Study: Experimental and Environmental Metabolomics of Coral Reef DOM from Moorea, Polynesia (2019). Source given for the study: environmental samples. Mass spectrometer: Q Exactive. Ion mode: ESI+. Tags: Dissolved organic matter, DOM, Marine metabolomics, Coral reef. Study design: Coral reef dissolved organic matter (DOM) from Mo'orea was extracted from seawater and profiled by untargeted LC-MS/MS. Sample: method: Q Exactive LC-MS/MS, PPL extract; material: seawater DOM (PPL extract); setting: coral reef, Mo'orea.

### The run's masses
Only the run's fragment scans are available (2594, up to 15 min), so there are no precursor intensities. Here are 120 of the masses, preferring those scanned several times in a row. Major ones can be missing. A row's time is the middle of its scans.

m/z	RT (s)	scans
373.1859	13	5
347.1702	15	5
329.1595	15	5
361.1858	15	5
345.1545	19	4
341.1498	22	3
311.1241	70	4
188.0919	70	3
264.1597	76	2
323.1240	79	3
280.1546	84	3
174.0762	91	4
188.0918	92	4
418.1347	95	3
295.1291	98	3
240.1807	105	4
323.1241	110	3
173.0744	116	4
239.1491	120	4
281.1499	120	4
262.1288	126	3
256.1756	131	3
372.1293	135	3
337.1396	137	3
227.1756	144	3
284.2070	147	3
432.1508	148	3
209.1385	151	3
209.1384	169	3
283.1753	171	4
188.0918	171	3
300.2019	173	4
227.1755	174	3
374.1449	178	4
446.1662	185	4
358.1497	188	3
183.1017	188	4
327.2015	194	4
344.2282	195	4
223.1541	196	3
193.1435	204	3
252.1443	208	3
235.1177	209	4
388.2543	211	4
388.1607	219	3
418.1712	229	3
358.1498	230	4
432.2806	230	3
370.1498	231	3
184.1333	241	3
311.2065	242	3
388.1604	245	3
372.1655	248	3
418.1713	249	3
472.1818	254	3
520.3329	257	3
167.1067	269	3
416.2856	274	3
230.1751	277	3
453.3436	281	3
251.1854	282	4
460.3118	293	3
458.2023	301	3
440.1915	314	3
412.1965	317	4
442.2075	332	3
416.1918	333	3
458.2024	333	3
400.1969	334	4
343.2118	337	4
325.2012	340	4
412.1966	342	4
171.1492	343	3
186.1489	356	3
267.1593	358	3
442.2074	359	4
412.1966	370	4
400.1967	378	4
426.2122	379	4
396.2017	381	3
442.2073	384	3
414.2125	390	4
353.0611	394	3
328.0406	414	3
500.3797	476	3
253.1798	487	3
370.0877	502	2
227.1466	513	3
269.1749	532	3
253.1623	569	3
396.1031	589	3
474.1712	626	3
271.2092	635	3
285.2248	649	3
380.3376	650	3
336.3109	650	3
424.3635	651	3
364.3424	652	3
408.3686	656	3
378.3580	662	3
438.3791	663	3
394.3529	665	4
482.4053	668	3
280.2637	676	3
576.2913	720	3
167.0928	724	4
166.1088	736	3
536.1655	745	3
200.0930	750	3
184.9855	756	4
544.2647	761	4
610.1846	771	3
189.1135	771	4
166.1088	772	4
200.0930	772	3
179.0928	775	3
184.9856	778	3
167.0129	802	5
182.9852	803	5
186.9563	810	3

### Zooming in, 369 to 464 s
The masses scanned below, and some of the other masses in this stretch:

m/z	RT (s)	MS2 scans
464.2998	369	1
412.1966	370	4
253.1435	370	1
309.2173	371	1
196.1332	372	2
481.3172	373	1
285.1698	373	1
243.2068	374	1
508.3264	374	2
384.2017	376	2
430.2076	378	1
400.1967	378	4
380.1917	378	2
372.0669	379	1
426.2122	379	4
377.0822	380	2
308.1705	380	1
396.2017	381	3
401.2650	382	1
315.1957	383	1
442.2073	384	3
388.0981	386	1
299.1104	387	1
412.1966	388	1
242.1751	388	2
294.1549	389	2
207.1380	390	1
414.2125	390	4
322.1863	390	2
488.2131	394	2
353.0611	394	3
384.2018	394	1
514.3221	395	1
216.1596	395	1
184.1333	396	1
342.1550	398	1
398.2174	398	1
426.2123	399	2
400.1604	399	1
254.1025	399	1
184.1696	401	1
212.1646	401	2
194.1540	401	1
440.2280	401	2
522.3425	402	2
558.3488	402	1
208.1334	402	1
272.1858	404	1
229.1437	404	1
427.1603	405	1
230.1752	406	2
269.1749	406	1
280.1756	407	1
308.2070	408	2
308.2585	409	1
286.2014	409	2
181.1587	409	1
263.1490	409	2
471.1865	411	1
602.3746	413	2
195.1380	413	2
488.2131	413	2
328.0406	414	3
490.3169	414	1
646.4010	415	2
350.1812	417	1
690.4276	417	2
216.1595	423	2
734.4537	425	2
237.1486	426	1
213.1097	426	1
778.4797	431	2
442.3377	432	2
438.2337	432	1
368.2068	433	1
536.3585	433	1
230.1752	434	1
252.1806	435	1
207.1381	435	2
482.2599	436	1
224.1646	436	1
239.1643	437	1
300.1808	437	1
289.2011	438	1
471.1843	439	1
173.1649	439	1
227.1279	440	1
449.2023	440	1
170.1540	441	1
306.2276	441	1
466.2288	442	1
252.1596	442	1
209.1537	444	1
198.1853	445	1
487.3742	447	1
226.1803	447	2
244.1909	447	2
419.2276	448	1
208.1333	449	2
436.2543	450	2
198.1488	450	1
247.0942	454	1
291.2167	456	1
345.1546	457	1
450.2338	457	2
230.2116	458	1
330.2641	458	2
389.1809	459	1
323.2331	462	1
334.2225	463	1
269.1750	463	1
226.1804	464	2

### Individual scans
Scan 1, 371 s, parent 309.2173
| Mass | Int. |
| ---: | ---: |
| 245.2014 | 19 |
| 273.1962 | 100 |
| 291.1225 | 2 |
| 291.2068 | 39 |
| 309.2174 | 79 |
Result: Ion C17H29N2O3+, likely [M+H]+ of C17H28N2O3; structure open.
Annotated peaks: m/z 245.2014 C16H25N2+ (loss of CH2O2 + H2O) | m/z 273.1962 C17H25N2O+ (loss of 2 H2O) | m/z 291.2068 C17H27N2O2+ (loss of H2O) | m/z 309.2174 C17H29N2O3+ (precursor)

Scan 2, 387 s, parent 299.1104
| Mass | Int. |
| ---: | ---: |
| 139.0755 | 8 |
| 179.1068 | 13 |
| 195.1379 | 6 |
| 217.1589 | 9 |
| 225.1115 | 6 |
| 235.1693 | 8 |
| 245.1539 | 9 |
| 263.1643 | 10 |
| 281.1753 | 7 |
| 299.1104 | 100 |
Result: Ion C12H20NaO7+, likely [M+Na]+ of C12H20O7; structure open. This ion alone may not settle the call.
Annotated peaks: m/z 139.0755 C8H11O2+ | m/z 179.1068 C11H15O2+ | m/z 225.1115 C12H17O4+ | m/z 299.1104 C12H20NaO7+ (precursor)

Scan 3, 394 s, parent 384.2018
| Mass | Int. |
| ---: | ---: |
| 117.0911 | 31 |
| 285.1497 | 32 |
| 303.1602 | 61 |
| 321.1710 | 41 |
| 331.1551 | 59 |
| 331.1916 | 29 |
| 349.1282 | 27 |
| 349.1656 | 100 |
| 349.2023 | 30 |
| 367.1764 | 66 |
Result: Ion C19H30NO7+, likely [M+NH4]+ of C19H26O7; structure open.
Annotated peaks: m/z 117.0911 C6H13O2+ | m/z 285.1497 C18H21O3+ | m/z 303.1602 C18H23O4+ | m/z 331.1551 C19H23O5+ (loss of 2 H2O + NH3) | m/z 349.1656 C19H25O6+ (loss of H2O + NH3) | m/z 367.1764 C19H27O7+ (loss of NH3)

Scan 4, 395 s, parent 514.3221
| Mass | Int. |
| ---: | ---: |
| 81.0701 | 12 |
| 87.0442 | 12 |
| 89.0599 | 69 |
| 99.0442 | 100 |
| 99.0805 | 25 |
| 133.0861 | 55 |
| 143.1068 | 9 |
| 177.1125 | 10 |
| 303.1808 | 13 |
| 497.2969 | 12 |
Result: Ion C23H48NO11+, likely [M+NH4]+ of C23H44O11; structure open.
Annotated peaks: m/z 81.0701 C6H9+ | m/z 87.0442 C4H7O2+ | m/z 89.0599 C4H9O2+ | m/z 99.0442 C5H7O2+ | m/z 99.0805 C6H11O+ | m/z 133.0861 C6H13O3+ | m/z 143.1068 C8H15O2+ | m/z 177.1125 C8H17O4+ | m/z 497.2969 C23H45O11+ (loss of NH3)

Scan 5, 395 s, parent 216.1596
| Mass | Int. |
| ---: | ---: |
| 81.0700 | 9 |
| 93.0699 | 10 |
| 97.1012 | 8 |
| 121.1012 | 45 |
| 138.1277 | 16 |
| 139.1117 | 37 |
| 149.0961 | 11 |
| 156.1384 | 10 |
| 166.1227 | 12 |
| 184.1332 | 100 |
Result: Ion C11H22NO3+, likely [M+H]+ of C11H21NO3; structure open. Likely class: Fatty Acyls.
Annotated peaks: m/z 81.0700 C6H9+ | m/z 93.0699 C7H9+ | m/z 97.1012 C7H13+ | m/z 121.1012 C9H13+ | m/z 138.1277 C9H16N+ (loss of C2H6O3) | m/z 139.1117 C9H15O+ (loss of C2H7NO2) | m/z 149.0961 C10H13O+ | m/z 156.1384 C9H18NO+ (loss of C2H4O2) | m/z 166.1227 C10H16NO+ | m/z 184.1332 C10H18NO2+ (loss of CH4O)

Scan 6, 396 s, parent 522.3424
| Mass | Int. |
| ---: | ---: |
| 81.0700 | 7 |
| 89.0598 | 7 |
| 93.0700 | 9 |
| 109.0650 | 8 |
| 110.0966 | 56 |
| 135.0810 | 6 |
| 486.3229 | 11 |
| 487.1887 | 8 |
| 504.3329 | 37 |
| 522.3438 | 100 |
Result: Composition C29H48NO7+; not identified further.
Annotated peaks: m/z 81.0700 C6H9+ | m/z 93.0700 C7H9+ | m/z 109.0650 C7H9O+ | m/z 110.0966 C7H12N+ | m/z 135.0810 C9H11O+ | m/z 486.3229 C29H44NO5+ (loss of 2 H2O) | m/z 504.3329 C29H46NO6+ (loss of H2O) | m/z 522.3438 C29H48NO7+ (precursor)

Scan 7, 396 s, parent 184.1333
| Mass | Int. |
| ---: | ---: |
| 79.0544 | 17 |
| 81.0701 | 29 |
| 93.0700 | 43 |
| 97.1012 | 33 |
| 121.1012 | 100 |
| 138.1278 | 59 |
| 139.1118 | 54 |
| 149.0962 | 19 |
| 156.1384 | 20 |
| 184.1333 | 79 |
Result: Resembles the [M+H-H2O]+ spectrum of Sebacic acid (O=C(O)CCCCCCCCC(=O)O, m/z 185.1172); the precursor differs by +HN -O. Ion formula C10H18NO2+. The formula is firmer than the structure.
Annotated peaks: m/z 79.0544 C6H7+ | m/z 81.0701 C6H9+ | m/z 93.0700 C7H9+ (loss of C3H9NO2) | m/z 97.1012 C7H13+ (loss of C3H5NO2) | m/z 121.1012 C9H13+ (loss of CH5NO2) | m/z 138.1278 C9H16N+ (loss of CH2O2) | m/z 139.1118 C9H15O+ (loss of CH3NO) | m/z 149.0962 C10H13O+ (loss of H2O + NH3) | m/z 156.1384 C9H18NO+ (loss of CO) | m/z 184.1333 C10H18NO2+ (precursor)

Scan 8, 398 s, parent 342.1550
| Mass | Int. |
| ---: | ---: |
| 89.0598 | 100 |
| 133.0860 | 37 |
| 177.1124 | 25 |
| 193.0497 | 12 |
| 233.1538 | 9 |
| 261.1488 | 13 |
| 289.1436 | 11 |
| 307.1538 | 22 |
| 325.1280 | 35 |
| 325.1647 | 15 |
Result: Ion C16H24NO7+, likely [M+NH4]+ of C16H20O7; structure open.
Annotated peaks: m/z 89.0598 C4H9O2+ | m/z 133.0860 C6H13O3+ | m/z 177.1124 C8H17O4+ | m/z 193.0497 C10H9O4+ | m/z 233.1538 C15H21O2+ | m/z 325.1280 C16H21O7+ (loss of NH3)
Possible structures for C16H20O7 [M+NH4]+ (probability): O=C1OCCOCCOCCOCCOC(=O)c2cccc1c2: 25% | O=C1OCCOCCOCCOCCOC(=O)c2ccccc21: 24% | none of these: 51%

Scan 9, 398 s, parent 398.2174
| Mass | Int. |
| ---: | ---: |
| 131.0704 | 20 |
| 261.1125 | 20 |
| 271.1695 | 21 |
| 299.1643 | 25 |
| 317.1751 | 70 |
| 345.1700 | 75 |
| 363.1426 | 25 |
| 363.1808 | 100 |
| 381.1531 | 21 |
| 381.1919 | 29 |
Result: Ion C20H32NO7+, likely [M+NH4]+ of C20H28O7; structure open.
Annotated peaks: m/z 131.0704 C6H11O3+ | m/z 271.1695 C18H23O2+ | m/z 299.1643 C19H23O3+ | m/z 317.1751 C19H25O4+ | m/z 345.1700 C20H25O5+ (loss of 2 H2O + NH3) | m/z 363.1808 C20H27O6+ (loss of H2O + NH3) | m/z 381.1919 C20H29O7+ (loss of NH3)

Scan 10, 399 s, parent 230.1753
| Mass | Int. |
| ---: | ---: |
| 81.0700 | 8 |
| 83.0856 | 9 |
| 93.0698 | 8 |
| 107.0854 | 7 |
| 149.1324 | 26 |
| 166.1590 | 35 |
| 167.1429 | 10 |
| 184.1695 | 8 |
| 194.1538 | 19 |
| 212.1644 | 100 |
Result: Ion C12H24NO3+, likely [M+H]+ of C12H23NO3; structure open. Likely class: Fatty Acyls.
Annotated peaks: m/z 81.0700 C6H9+ | m/z 83.0856 C6H11+ | m/z 93.0698 C7H9+ | m/z 107.0854 C8H11+ | m/z 149.1324 C11H17+ | m/z 166.1590 C11H20N+ (loss of CH2O2 + H2O) | m/z 167.1429 C11H19O+ (loss of CH5NO2) | m/z 184.1695 C11H22NO+ (loss of CH2O2) | m/z 194.1538 C12H20NO+ (loss of 2 H2O) | m/z 212.1644 C12H22NO2+ (loss of H2O)
Possible structures for C12H23NO3 [M+H]+ (probability): 12-amino-12-oxododecanoic acid, NC(=O)CCCCCCCCCCC(=O)O (in silico): 21% | none of these: 79%

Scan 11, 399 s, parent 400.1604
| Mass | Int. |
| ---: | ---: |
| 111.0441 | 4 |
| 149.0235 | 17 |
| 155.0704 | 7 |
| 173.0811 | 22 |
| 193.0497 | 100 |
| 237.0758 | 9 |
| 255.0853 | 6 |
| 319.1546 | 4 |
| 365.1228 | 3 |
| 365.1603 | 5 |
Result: Composition C18H26NO9+; not identified further. Likely class: Carboxylic acids and derivatives. May be an in-source fragment.
Annotated peaks: m/z 149.0235 C8H5O3+ | m/z 155.0704 C8H11O3+ | m/z 173.0811 C8H13O4+ | m/z 193.0497 C10H9O4+ | m/z 237.0758 C12H13O5+

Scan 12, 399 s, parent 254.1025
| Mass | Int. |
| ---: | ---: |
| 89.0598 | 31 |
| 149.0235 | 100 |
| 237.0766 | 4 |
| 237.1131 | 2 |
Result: Composition C12H16NO5+; not identified further.
Annotated peaks: m/z 89.0598 C4H9O2+ | m/z 149.0235 C8H5O3+ | m/z 237.0766 C12H13O5+ (loss of NH3)

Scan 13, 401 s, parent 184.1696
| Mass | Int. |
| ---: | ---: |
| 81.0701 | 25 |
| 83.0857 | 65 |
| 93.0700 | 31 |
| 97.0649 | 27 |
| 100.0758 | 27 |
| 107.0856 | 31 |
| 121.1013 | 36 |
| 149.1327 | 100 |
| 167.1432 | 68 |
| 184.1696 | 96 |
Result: Composition C11H22NO+; not identified further.
Annotated peaks: m/z 81.0701 C6H9+ | m/z 83.0857 C6H11+ | m/z 93.0700 C7H9+ | m/z 97.0649 C6H9O+ (loss of C5H13N) | m/z 100.0758 C5H10NO+ (loss of C6H12) | m/z 107.0856 C8H11+ | m/z 121.1013 C9H13+ | m/z 149.1327 C11H17+ (loss of H2O + NH3) | m/z 167.1432 C11H19O+ (loss of NH3) | m/z 184.1696 C11H22NO+ (precursor)
Possible structures for C11H23NO2 [M+H-H2O]+ (probability): 3-hydroxyundecanamide, CCCCCCCCC(O)CC(N)=O: 5% | none of these: 95%

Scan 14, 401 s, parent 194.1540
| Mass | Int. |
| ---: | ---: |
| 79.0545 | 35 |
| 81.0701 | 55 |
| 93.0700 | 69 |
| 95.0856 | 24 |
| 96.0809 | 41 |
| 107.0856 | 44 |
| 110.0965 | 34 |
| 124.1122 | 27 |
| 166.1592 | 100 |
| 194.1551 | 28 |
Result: Comes out with scan 10, and the two masses fit one molecule, C12H23NO3, as [M+H]+ there and [M+H-2H2O]+ here. That would make the ion C12H20NO+.
Annotated peaks: m/z 79.0545 C6H7+ | m/z 81.0701 C6H9+ | m/z 93.0700 C7H9+ | m/z 95.0856 C7H11+ (loss of C5H9NO) | m/z 96.0809 C6H10N+ (loss of C6H10O) | m/z 107.0856 C8H11+ (loss of C4H9NO) | m/z 110.0965 C7H12N+ (loss of C5H8O) | m/z 124.1122 C8H14N+ (loss of C4H6O) | m/z 166.1592 C11H20N+ (loss of CO) | m/z 194.1551 C12H20NO+ (precursor)

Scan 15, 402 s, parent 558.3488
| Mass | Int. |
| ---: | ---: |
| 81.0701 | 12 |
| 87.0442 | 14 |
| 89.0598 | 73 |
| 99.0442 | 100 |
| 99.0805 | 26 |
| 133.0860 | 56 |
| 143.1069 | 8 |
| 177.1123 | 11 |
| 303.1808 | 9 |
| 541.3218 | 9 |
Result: Ion C25H52NO12+, likely [M+NH4]+ of C25H48O12; structure open.
Annotated peaks: m/z 81.0701 C6H9+ | m/z 87.0442 C4H7O2+ | m/z 89.0598 C4H9O2+ | m/z 99.0442 C5H7O2+ | m/z 99.0805 C6H11O+ | m/z 133.0860 C6H13O3+ | m/z 143.1069 C8H15O2+ | m/z 177.1123 C8H17O4+ | m/z 303.1808 C15H27O6+ | m/z 541.3218 C25H49O12+ (loss of NH3)

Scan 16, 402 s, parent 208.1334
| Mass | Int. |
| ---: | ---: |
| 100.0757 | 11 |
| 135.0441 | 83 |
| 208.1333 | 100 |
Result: Composition C12H18NO2+; not identified further.
Annotated peaks: m/z 100.0757 C5H10NO+ | m/z 135.0441 C8H7O2+ (loss of C4H11N) | m/z 208.1333 C12H18NO2+ (precursor)

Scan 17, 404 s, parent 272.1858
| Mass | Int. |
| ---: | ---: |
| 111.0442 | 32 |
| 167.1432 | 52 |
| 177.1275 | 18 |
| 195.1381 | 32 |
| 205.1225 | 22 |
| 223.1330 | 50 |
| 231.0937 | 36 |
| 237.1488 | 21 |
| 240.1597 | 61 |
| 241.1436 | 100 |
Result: Composition C14H26NO4+; not identified further.
Annotated peaks: m/z 111.0442 C6H7O2+ | m/z 167.1432 C11H19O+ | m/z 177.1275 C12H17O+ | m/z 195.1381 C12H19O2+ (loss of C2H7NO2) | m/z 205.1225 C13H17O2+ | m/z 223.1330 C13H19O3+ | m/z 237.1488 C14H21O3+ (loss of H2O + NH3) | m/z 240.1597 C13H22NO3+ (loss of CH4O) | m/z 241.1436 C13H21O4+ (loss of CH5N)

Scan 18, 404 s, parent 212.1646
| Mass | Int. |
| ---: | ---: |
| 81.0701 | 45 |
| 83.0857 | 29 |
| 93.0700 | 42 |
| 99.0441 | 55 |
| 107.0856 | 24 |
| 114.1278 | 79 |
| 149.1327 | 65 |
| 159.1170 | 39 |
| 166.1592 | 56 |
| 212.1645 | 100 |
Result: Comes out with scan 10, and the two masses fit one molecule, C12H23NO3, as [M+H]+ there and [M+H-H2O]+ here. The ion is then C12H22NO2+.
Annotated peaks: m/z 81.0701 C6H9+ | m/z 83.0857 C6H11+ | m/z 93.0700 C7H9+ | m/z 99.0441 C5H7O2+ | m/z 107.0856 C8H11+ | m/z 114.1278 C7H16N+ (loss of C5H6O2) | m/z 149.1327 C11H17+ (loss of CH5NO2) | m/z 159.1170 C12H15+ (loss of 2 H2O + NH3) | m/z 166.1592 C11H20N+ (loss of CH2O2) | m/z 212.1645 C12H22NO2+ (precursor)

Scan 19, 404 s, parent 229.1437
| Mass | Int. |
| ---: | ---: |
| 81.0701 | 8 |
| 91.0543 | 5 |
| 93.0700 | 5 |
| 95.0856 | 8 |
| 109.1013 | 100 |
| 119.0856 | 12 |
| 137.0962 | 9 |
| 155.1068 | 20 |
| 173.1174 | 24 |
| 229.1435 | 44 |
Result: Ion C12H21O4+, likely [M+H]+ of C12H20O4; structure open.
Annotated peaks: m/z 81.0701 C6H9+ | m/z 91.0543 C7H7+ | m/z 93.0700 C7H9+ | m/z 95.0856 C7H11+ | m/z 109.1013 C8H13+ | m/z 119.0856 C9H11+ | m/z 137.0962 C9H13O+ (loss of C3H8O3) | m/z 155.1068 C9H15O2+ (loss of C3H6O2) | m/z 173.1174 C9H17O3+ (loss of C3H4O) | m/z 229.1435 C12H21O4+ (precursor)

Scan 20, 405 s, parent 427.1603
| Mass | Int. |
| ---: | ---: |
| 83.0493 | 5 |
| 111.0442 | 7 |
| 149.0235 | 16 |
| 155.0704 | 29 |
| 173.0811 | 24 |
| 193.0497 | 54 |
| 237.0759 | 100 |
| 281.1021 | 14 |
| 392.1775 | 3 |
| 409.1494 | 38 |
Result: Ion C20H27O10+, likely [M+H]+ of C20H26O10; structure open.
Annotated peaks: m/z 83.0493 C5H7O+ | m/z 111.0442 C6H7O2+ | m/z 149.0235 C8H5O3+ | m/z 155.0704 C8H11O3+ | m/z 173.0811 C8H13O4+ | m/z 193.0497 C10H9O4+ | m/z 237.0759 C12H13O5+ | m/z 281.1021 C14H17O6+ | m/z 409.1494 C20H25O9+ (loss of H2O)

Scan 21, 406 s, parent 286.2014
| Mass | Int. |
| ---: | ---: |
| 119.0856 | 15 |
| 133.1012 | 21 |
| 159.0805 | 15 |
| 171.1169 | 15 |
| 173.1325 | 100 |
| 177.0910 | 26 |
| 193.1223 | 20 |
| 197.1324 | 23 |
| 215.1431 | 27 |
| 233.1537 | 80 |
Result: Composition C15H28NO4+; not identified further.
Annotated peaks: m/z 119.0856 C9H11+ | m/z 133.1012 C10H13+ | m/z 171.1169 C13H15+ | m/z 173.1325 C13H17+ | m/z 193.1223 C12H17O2+ | m/z 197.1324 C15H17+ | m/z 215.1431 C15H19O+ | m/z 233.1537 C15H21O2+ (loss of 2 H2O + NH3)

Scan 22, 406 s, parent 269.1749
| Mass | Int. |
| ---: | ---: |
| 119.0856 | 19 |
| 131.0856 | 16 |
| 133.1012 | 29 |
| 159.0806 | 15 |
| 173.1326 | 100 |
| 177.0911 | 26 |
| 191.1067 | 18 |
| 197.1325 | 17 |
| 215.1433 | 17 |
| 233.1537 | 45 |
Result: Composition C15H25O4+; not identified further.
Annotated peaks: m/z 119.0856 C9H11+ | m/z 131.0856 C10H11+ | m/z 133.1012 C10H13+ | m/z 173.1326 C13H17+ | m/z 191.1067 C12H15O2+ | m/z 197.1325 C15H17+ | m/z 215.1433 C15H19O+ (loss of 3 H2O) | m/z 233.1537 C15H21O2+ (loss of 2 H2O)

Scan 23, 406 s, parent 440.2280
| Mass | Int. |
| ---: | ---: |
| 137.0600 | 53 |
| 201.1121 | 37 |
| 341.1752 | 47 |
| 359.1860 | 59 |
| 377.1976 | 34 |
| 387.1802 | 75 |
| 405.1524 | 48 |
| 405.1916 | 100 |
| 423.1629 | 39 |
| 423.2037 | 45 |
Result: Ion C22H34NO8+, likely [M+NH4]+ of C22H30O8; structure open.
Annotated peaks: m/z 137.0600 C8H9O2+ | m/z 201.1121 C10H17O4+ | m/z 341.1752 C21H25O4+ | m/z 359.1860 C21H27O5+ | m/z 387.1802 C22H27O6+ (loss of 2 H2O + NH3) | m/z 405.1916 C22H29O7+ (loss of H2O + NH3)

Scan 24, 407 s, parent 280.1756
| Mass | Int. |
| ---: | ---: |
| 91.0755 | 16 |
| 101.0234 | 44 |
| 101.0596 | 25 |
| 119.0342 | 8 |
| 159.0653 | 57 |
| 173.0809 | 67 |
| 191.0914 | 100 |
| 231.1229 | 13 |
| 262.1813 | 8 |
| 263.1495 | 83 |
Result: Ion C12H26NO6+, likely [M+NH4]+ of C12H22O6; structure open.
Annotated peaks: m/z 91.0755 C4H11O2+ | m/z 101.0234 C4H5O3+ | m/z 101.0596 C5H9O2+ | m/z 119.0342 C4H7O4+ | m/z 191.0914 C8H15O5+ (loss of C4H11NO) | m/z 231.1229 C11H19O5+ | m/z 263.1495 C12H23O6+ (loss of NH3)
Possible structures for C12H22O6 [M+NH4]+ (probability): bis(2-methoxypropyl) butanedioate, COC(C)COC(=O)CCC(=O)OCC(C)OC: 15% | bis(3-methoxypropyl) butanedioate, COCCCOC(=O)CCC(=O)OCCCOC (in silico): 13% | bis(2-methoxypropyl) 2-methylpropanedioate, COC(C)COC(=O)C(C)C(=O)OCC(C)OC: 3% | bis(1-methoxypropan-2-yl) butanedioate, COCC(C)OC(=O)CCC(=O)OC(C)COC (in silico): 3% | none of these: 66%

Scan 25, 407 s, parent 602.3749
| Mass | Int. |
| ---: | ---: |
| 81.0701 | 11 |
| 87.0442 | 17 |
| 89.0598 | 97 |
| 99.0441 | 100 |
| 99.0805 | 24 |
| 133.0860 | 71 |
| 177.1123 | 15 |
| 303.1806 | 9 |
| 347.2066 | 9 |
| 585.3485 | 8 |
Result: Ion C27H56NO13+, likely [M+NH4]+ of C27H52O13; structure open.
Annotated peaks: m/z 81.0701 C6H9+ | m/z 87.0442 C4H7O2+ | m/z 89.0598 C4H9O2+ | m/z 99.0441 C5H7O2+ | m/z 99.0805 C6H11O+ | m/z 133.0860 C6H13O3+ | m/z 177.1123 C8H17O4+ | m/z 303.1806 C15H27O6+ | m/z 585.3485 C27H53O13+ (loss of NH3)

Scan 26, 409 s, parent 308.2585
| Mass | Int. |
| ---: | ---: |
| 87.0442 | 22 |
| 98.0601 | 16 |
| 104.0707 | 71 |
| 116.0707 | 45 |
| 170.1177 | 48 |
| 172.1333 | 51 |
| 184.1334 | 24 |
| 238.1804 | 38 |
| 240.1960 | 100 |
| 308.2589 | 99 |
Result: Composition C19H34NO2+; not identified further.
Annotated peaks: m/z 87.0442 C4H7O2+ | m/z 98.0601 C5H8NO+ | m/z 104.0707 C4H10NO2+ | m/z 116.0707 C5H10NO2+ | m/z 170.1177 C9H16NO2+ | m/z 172.1333 C9H18NO2+ | m/z 184.1334 C10H18NO2+ | m/z 238.1804 C14H24NO2+ (loss of C5H10) | m/z 240.1960 C14H26NO2+ (loss of C5H8) | m/z 308.2589 C19H34NO2+ (precursor)

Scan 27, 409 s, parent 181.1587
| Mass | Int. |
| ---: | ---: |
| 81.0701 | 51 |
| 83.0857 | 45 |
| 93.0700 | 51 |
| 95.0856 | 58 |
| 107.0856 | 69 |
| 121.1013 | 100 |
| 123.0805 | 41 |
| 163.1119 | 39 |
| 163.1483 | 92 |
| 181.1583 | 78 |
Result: Composition C12H21O+; not identified further.
Annotated peaks: m/z 81.0701 C6H9+ | m/z 83.0857 C6H11+ (loss of C6H10O) | m/z 93.0700 C7H9+ (loss of C5H12O) | m/z 95.0856 C7H11+ (loss of C5H10O) | m/z 107.0856 C8H11+ (loss of C4H10O) | m/z 121.1013 C9H13+ (loss of C3H8O) | m/z 123.0805 C8H11O+ (loss of C4H10) | m/z 163.1483 C12H19+ (loss of H2O) | m/z 181.1583 C12H21O+ (precursor)

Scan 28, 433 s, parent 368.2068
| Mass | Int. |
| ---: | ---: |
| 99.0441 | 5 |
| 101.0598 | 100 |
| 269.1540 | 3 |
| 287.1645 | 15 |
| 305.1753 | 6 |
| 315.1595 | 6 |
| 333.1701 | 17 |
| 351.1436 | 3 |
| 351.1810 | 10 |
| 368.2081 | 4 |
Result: Ion C19H30NO6+, likely [M+NH4]+ of C19H26O6; structure open.
Annotated peaks: m/z 99.0441 C5H7O2+ | m/z 101.0598 C5H9O2+ | m/z 287.1645 C18H23O3+ | m/z 305.1753 C18H25O4+ (loss of CH5NO2) | m/z 315.1595 C19H23O4+ (loss of 2 H2O + NH3) | m/z 333.1701 C19H25O5+ (loss of H2O + NH3) | m/z 351.1810 C19H27O6+ (loss of NH3) | m/z 368.2081 C19H30NO6+ (precursor)

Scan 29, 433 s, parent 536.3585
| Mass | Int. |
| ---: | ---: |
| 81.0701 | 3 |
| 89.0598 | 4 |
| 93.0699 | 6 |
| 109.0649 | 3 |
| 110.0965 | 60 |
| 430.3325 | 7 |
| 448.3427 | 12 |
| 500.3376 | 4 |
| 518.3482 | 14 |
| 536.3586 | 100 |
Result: Composition C30H50NO7+; not identified further.
Annotated peaks: m/z 81.0701 C6H9+ | m/z 93.0699 C7H9+ | m/z 109.0649 C7H9O+ | m/z 110.0965 C7H12N+ | m/z 430.3325 C27H44NO3+ | m/z 448.3427 C27H46NO4+ (loss of C3H4O3) | m/z 500.3376 C30H46NO5+ (loss of 2 H2O) | m/z 518.3482 C30H48NO6+ (loss of H2O) | m/z 536.3586 C30H50NO7+ (precursor)

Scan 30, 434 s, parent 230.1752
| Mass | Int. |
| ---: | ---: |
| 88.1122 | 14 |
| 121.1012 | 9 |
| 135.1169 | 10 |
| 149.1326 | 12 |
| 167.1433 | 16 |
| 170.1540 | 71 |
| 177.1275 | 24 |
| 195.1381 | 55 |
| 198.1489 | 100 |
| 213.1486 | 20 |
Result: Ion C12H24NO3+, likely [M+H]+ of C12H23NO3; structure open.
Annotated peaks: m/z 88.1122 C5H14N+ | m/z 121.1012 C9H13+ | m/z 135.1169 C10H15+ | m/z 149.1326 C11H17+ | m/z 167.1433 C11H19O+ (loss of CH5NO2) | m/z 170.1540 C10H20NO+ (loss of C2H4O2) | m/z 177.1275 C12H17O+ (loss of 2 H2O + NH3) | m/z 195.1381 C12H19O2+ (loss of H2O + NH3) | m/z 198.1489 C11H20NO2+ (loss of CH4O) | m/z 213.1486 C12H21O3+ (loss of NH3)

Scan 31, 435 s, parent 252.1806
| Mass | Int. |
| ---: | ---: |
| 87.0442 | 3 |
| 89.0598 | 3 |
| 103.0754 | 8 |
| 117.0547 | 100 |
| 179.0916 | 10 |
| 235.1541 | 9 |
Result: Composition C11H26NO5+; not identified further. Likely class: Carboxylic acids and derivatives.
Annotated peaks: m/z 103.0754 C5H11O2+ | m/z 117.0547 C5H9O3+ | m/z 179.0916 C7H15O5+ (loss of C4H11N) | m/z 235.1541 C11H23O5+ (loss of NH3)

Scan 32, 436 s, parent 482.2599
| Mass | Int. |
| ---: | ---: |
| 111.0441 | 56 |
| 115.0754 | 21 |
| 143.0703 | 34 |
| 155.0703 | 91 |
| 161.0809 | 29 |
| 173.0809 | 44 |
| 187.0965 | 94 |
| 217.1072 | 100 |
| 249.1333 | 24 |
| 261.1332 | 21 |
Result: Ion C21H40NO11+, likely [M+NH4]+ of C21H36O11; structure open.
Annotated peaks: m/z 111.0441 C6H7O2+ | m/z 115.0754 C6H11O2+ | m/z 143.0703 C7H11O3+ | m/z 155.0703 C8H11O3+ | m/z 161.0809 C7H13O4+ | m/z 173.0809 C8H13O4+ | m/z 187.0965 C9H15O4+ | m/z 217.1072 C10H17O5+ | m/z 249.1333 C11H21O6+ | m/z 261.1332 C12H21O6+

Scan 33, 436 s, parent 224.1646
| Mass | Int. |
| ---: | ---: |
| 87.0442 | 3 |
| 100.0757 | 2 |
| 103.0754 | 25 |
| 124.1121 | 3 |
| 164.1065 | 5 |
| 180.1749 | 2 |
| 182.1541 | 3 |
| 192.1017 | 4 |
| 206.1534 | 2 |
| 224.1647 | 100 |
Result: Composition C13H22NO2+; not identified further.
Annotated peaks: m/z 87.0442 C4H7O2+ | m/z 100.0757 C5H10NO+ | m/z 103.0754 C5H11O2+ | m/z 124.1121 C8H14N+ | m/z 164.1065 C10H14NO+ (loss of C3H8O) | m/z 180.1749 C12H22N+ (loss of CO2) | m/z 182.1541 C11H20NO+ (loss of C2H2O) | m/z 206.1534 C13H20NO+ (loss of H2O) | m/z 224.1647 C13H22NO2+ (precursor)

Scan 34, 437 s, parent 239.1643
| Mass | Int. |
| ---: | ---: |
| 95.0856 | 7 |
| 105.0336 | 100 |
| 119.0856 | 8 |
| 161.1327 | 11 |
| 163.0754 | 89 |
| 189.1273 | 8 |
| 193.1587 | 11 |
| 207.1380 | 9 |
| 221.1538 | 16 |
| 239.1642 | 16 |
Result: Composition C14H23O3+; not identified further.
Annotated peaks: m/z 95.0856 C7H11+ | m/z 105.0336 C7H5O+ | m/z 119.0856 C9H11+ | m/z 161.1327 C12H17+ (loss of C2H6O3) | m/z 189.1273 C13H17O+ | m/z 193.1587 C13H21O+ (loss of CH2O2) | m/z 207.1380 C13H19O2+ (loss of CH4O) | m/z 221.1538 C14H21O2+ (loss of H2O) | m/z 239.1642 C14H23O3+ (precursor)

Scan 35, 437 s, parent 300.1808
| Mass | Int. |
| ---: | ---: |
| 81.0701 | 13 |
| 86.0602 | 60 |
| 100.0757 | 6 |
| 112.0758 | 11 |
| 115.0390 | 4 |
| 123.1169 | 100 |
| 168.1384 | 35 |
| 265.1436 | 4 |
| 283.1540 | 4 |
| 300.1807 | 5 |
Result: Composition C15H26NO5+; not identified further.
Annotated peaks: m/z 81.0701 C6H9+ | m/z 86.0602 C4H8NO+ | m/z 100.0757 C5H10NO+ | m/z 112.0758 C6H10NO+ | m/z 115.0390 C5H7O3+ | m/z 123.1169 C9H15+ | m/z 168.1384 C10H18NO+ | m/z 265.1436 C15H21O4+ (loss of H2O + NH3) | m/z 300.1807 C15H26NO5+ (precursor)

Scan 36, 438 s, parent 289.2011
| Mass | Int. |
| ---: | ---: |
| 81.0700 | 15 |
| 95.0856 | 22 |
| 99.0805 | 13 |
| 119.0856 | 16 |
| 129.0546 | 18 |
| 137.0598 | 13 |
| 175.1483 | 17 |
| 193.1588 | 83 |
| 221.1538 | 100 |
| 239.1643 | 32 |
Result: Ion C15H29O5+, likely [M+H]+ of C15H28O5; structure open.
Annotated peaks: m/z 81.0700 C6H9+ | m/z 95.0856 C7H11+ | m/z 99.0805 C6H11O+ | m/z 119.0856 C9H11+ | m/z 129.0546 C6H9O3+ | m/z 137.0598 C8H9O2+ | m/z 175.1483 C13H19+ | m/z 193.1588 C13H21O+ | m/z 221.1538 C14H21O2+ | m/z 239.1643 C14H23O3+

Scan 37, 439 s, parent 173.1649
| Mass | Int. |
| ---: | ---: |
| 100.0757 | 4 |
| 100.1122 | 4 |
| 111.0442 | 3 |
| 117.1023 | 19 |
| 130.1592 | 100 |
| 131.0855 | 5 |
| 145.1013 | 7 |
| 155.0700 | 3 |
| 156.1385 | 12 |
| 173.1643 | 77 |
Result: Ion C9H21N2O+, likely [M+H]+ of C9H20N2O; structure open. Likely class: Organic carbonic acids and derivatives.
Annotated peaks: m/z 117.1023 C5H13N2O+ (loss of C4H8) | m/z 130.1592 C8H20N+ (loss of HNCO) | m/z 156.1385 C9H18NO+ (loss of NH3) | m/z 173.1643 C9H21N2O+ (precursor)
Possible structures for C9H20N2O [M+H]+ (probability): 1,1-dibutylurea, CCCCN(CCCC)C(N)=O: 46% | none of these: 54%

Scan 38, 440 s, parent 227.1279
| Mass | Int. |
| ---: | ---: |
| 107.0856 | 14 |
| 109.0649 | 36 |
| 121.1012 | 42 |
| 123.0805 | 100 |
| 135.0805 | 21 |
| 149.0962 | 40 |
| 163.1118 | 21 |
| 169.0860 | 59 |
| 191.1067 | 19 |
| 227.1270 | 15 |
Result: Composition C12H19O4+; not identified further.
Annotated peaks: m/z 107.0856 C8H11+ | m/z 109.0649 C7H9O+ | m/z 121.1012 C9H13+ | m/z 123.0805 C8H11O+ | m/z 135.0805 C9H11O+ (loss of C3H8O3) | m/z 149.0962 C10H13O+ (loss of C2H6O3) | m/z 163.1118 C11H15O+ (loss of CH2O2 + H2O) | m/z 169.0860 C9H13O3+ (loss of C3H6O) | m/z 191.1067 C12H15O2+ (loss of 2 H2O) | m/z 227.1270 C12H19O4+ (precursor)

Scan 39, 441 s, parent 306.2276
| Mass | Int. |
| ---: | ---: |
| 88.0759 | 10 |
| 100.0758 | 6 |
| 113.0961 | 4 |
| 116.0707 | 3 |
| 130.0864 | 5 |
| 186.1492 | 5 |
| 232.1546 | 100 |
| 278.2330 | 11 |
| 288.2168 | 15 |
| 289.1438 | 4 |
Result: Composition C15H32NO5+; not identified further. Likely class: Organooxygen compounds.
Annotated peaks: m/z 88.0759 C4H10NO+ | m/z 100.0758 C5H10NO+ | m/z 113.0961 C7H13O+ | m/z 130.0864 C6H12NO2+ | m/z 186.1492 C10H20NO2+ | m/z 232.1546 C11H22NO4+ (loss of C4H10O) | m/z 278.2330 C14H32NO4+ (loss of CO) | m/z 288.2168 C15H30NO4+ (loss of H2O)

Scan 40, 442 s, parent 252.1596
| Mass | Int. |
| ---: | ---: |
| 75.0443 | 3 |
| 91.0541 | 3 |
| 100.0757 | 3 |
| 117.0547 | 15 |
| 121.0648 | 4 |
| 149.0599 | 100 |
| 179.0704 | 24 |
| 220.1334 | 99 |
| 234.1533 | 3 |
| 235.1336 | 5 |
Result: Composition C14H22NO3+; not identified further. Likely class: Benzene and substituted derivatives.
Annotated peaks: m/z 117.0547 C5H9O3+ | m/z 149.0599 C9H9O2+ | m/z 179.0704 C10H11O3+ (loss of C4H11N) | m/z 220.1334 C13H18NO2+ (loss of CH4O) | m/z 235.1336 C14H19O3+ (loss of NH3)

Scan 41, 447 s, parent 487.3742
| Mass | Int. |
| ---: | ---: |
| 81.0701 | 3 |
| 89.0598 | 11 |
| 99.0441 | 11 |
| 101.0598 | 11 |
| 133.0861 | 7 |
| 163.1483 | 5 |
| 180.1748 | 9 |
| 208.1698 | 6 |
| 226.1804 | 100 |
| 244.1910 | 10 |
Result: Composition C26H51N2O6+; not identified further.
Annotated peaks: m/z 99.0441 C5H7O2+ | m/z 101.0598 C5H9O2+ | m/z 163.1483 C12H19+ | m/z 180.1748 C12H22N+ | m/z 208.1698 C13H22NO+ | m/z 226.1804 C13H24NO2+ | m/z 244.1910 C13H26NO3+

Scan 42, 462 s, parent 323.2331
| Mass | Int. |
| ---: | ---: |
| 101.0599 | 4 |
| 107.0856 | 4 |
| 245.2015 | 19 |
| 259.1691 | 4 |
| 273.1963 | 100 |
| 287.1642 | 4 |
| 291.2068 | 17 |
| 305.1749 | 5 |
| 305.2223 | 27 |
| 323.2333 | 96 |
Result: Composition C18H31N2O3+; not identified further.
Annotated peaks: m/z 107.0856 C8H11+ | m/z 245.2015 C16H25N2+ (loss of C2H6O3) | m/z 273.1963 C17H25N2O+ | m/z 291.2068 C17H27N2O2+ (loss of CH4O) | m/z 305.2223 C18H29N2O2+ (loss of H2O) | m/z 323.2333 C18H31N2O3+ (precursor)

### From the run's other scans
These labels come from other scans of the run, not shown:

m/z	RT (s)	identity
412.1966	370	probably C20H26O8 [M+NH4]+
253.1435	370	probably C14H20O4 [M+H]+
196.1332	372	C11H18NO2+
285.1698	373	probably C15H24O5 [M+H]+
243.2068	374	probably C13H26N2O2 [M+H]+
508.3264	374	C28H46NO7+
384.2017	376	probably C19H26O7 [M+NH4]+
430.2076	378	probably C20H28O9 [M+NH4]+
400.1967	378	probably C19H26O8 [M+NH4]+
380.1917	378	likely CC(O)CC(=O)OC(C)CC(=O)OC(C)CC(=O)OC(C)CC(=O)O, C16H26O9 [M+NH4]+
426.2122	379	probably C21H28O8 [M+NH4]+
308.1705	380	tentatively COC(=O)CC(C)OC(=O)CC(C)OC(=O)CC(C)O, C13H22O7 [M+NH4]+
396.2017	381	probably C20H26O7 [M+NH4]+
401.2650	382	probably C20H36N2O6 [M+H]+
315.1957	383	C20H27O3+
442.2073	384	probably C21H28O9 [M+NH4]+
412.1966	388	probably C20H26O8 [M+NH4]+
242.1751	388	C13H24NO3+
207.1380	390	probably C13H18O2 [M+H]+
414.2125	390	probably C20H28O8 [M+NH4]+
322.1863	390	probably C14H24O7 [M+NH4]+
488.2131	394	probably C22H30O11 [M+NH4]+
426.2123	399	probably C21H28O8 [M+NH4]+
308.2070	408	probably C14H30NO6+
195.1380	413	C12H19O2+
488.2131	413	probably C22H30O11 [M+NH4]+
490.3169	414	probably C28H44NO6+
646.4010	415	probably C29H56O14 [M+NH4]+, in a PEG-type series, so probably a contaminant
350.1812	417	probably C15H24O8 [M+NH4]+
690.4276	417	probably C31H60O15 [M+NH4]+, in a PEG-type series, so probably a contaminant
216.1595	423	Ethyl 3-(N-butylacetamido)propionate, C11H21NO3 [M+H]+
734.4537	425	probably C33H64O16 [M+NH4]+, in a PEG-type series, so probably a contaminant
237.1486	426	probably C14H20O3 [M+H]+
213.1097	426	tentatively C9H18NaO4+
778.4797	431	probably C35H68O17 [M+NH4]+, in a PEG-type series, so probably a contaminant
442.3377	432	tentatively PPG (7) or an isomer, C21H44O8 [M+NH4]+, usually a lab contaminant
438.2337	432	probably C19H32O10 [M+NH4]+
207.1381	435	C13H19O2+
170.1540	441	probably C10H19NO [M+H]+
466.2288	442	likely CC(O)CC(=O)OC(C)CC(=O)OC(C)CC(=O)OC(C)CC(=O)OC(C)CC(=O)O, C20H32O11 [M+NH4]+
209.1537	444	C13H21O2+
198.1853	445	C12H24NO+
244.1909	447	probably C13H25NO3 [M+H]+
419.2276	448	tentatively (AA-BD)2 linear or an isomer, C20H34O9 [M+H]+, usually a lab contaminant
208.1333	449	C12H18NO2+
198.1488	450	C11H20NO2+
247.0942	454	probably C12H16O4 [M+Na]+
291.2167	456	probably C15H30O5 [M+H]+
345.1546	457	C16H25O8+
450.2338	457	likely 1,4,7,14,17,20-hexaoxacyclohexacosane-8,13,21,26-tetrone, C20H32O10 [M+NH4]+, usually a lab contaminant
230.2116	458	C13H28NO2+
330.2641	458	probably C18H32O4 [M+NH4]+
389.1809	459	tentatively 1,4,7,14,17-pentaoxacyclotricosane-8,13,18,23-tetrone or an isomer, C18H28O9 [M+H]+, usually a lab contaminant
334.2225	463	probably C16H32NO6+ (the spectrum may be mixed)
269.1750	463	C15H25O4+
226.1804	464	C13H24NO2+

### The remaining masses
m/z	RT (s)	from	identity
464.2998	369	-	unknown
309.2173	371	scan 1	probably C17H28N2O3 [M+H]+
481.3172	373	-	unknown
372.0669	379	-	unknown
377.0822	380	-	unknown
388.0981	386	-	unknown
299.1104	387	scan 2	probably C12H20O7 [M+Na]+
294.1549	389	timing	probably [M+NH4]+ of the molecule that gives 299.1104 (C12H20O7)
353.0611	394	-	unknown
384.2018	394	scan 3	probably C19H26O7 [M+NH4]+
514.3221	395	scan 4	probably C23H44O11 [M+NH4]+, in a PEG-type series, so probably a contaminant
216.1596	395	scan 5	probably C11H21NO3 [M+H]+
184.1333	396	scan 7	C10H18NO2+
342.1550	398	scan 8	probably C16H20O7 [M+NH4]+
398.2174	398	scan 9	probably C20H28O7 [M+NH4]+
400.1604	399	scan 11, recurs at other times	C18H26NO9+ (perhaps background, or a peak's tail)
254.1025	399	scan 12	C12H16NO5+
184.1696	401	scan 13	C11H22NO+
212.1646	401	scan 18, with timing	probably [M+H-H2O]+ of the molecule that gives 230.1752 (C12H23NO3)
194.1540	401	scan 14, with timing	probably [M+H-2H2O]+ of the molecule that gives 230.1752 (C12H23NO3)
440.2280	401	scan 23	probably C22H30O8 [M+NH4]+
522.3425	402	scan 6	C29H48NO7+
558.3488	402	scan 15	probably C25H48O12 [M+NH4]+, in a PEG-type series, so probably a contaminant
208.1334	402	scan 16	C12H18NO2+
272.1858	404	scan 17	C14H26NO4+
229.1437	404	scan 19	probably C12H20O4 [M+H]+
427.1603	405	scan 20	probably C20H26O10 [M+H]+
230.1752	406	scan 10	probably C12H23NO3 [M+H]+
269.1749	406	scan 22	C15H25O4+
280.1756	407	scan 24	probably C12H22O6 [M+NH4]+
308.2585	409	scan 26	C19H34NO2+
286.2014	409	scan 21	C15H28NO4+
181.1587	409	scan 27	C12H21O+
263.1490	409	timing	probably [M+H]+ of the molecule that gives 280.1756 (C12H22O6)
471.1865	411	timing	probably [M+H]+ of the molecule that gives 488.2131 (C22H30O11)
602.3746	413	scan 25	probably C27H52O13 [M+NH4]+, in a PEG-type series, so probably a contaminant
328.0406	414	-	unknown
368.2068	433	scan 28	probably C19H26O6 [M+NH4]+
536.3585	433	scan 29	C30H50NO7+
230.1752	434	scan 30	probably C12H23NO3 [M+H]+
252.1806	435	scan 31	C11H26NO5+
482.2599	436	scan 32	probably C21H36O11 [M+NH4]+
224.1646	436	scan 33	C13H22NO2+
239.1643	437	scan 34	C14H23O3+
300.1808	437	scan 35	C15H26NO5+
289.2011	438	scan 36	probably C15H28O5 [M+H]+
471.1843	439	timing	probably [M+Na]+ of the molecule that gives 466.2288 (C20H32O11)
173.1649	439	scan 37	probably C9H20N2O [M+H]+
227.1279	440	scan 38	C12H19O4+
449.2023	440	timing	probably [M+H]+ of the molecule that gives 466.2288 (C20H32O11)
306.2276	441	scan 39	C15H32NO5+
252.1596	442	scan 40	C14H22NO3+
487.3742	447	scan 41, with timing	probably [2M+H]+ of the molecule that gives 244.1909 (C13H25NO3)
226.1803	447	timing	probably [M+H-H2O]+ of the molecule that gives 244.1909 (C13H25NO3)
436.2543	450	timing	probably [M+NH4]+ of the molecule that gives 419.2276 (tentatively (AA-BD)2 linear or an isomer), usually a lab contaminant
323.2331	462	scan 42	C18H31N2O3+

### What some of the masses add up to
- At 387 s, 2 masses probably come from one molecule, C12H20O7: 299.1104 [M+Na]+ and 294.1549 [M+NH4]+.
- At 406 s, 3 masses probably come from one molecule, C12H23NO3: 230.1752 [M+H]+, 212.1646 [M+H-H2O]+ and 194.1540 [M+H-2H2O]+.
- At 407 s, 2 masses probably come from one molecule, C12H22O6: 280.1756 [M+NH4]+ and 263.1490 [M+H]+.
- At 413 s, 2 masses probably come from one molecule, C22H30O11: 488.2131 [M+NH4]+ and 471.1865 [M+H]+.
- At 442 s, 3 masses probably come from one molecule, likely CC(O)CC(=O)OC(C)CC(=O)OC(C)CC(=O)OC(C)CC(=O)OC(C)CC(=O)O (C20H32O11): 466.2288 [M+NH4]+, 449.2023 [M+H]+ and 471.1843 [M+Na]+.
- At 447 s, 3 masses probably come from one molecule, C13H25NO3: 244.1909 [M+H]+, 226.1803 [M+H-H2O]+ and 487.3742 [2M+H]+.
- At 448 s, 2 masses probably come from one molecule, tentatively (AA-BD)2 linear or an isomer (C20H34O9), usually a lab contaminant: 419.2276 [M+H]+ and 436.2543 [M+NH4]+.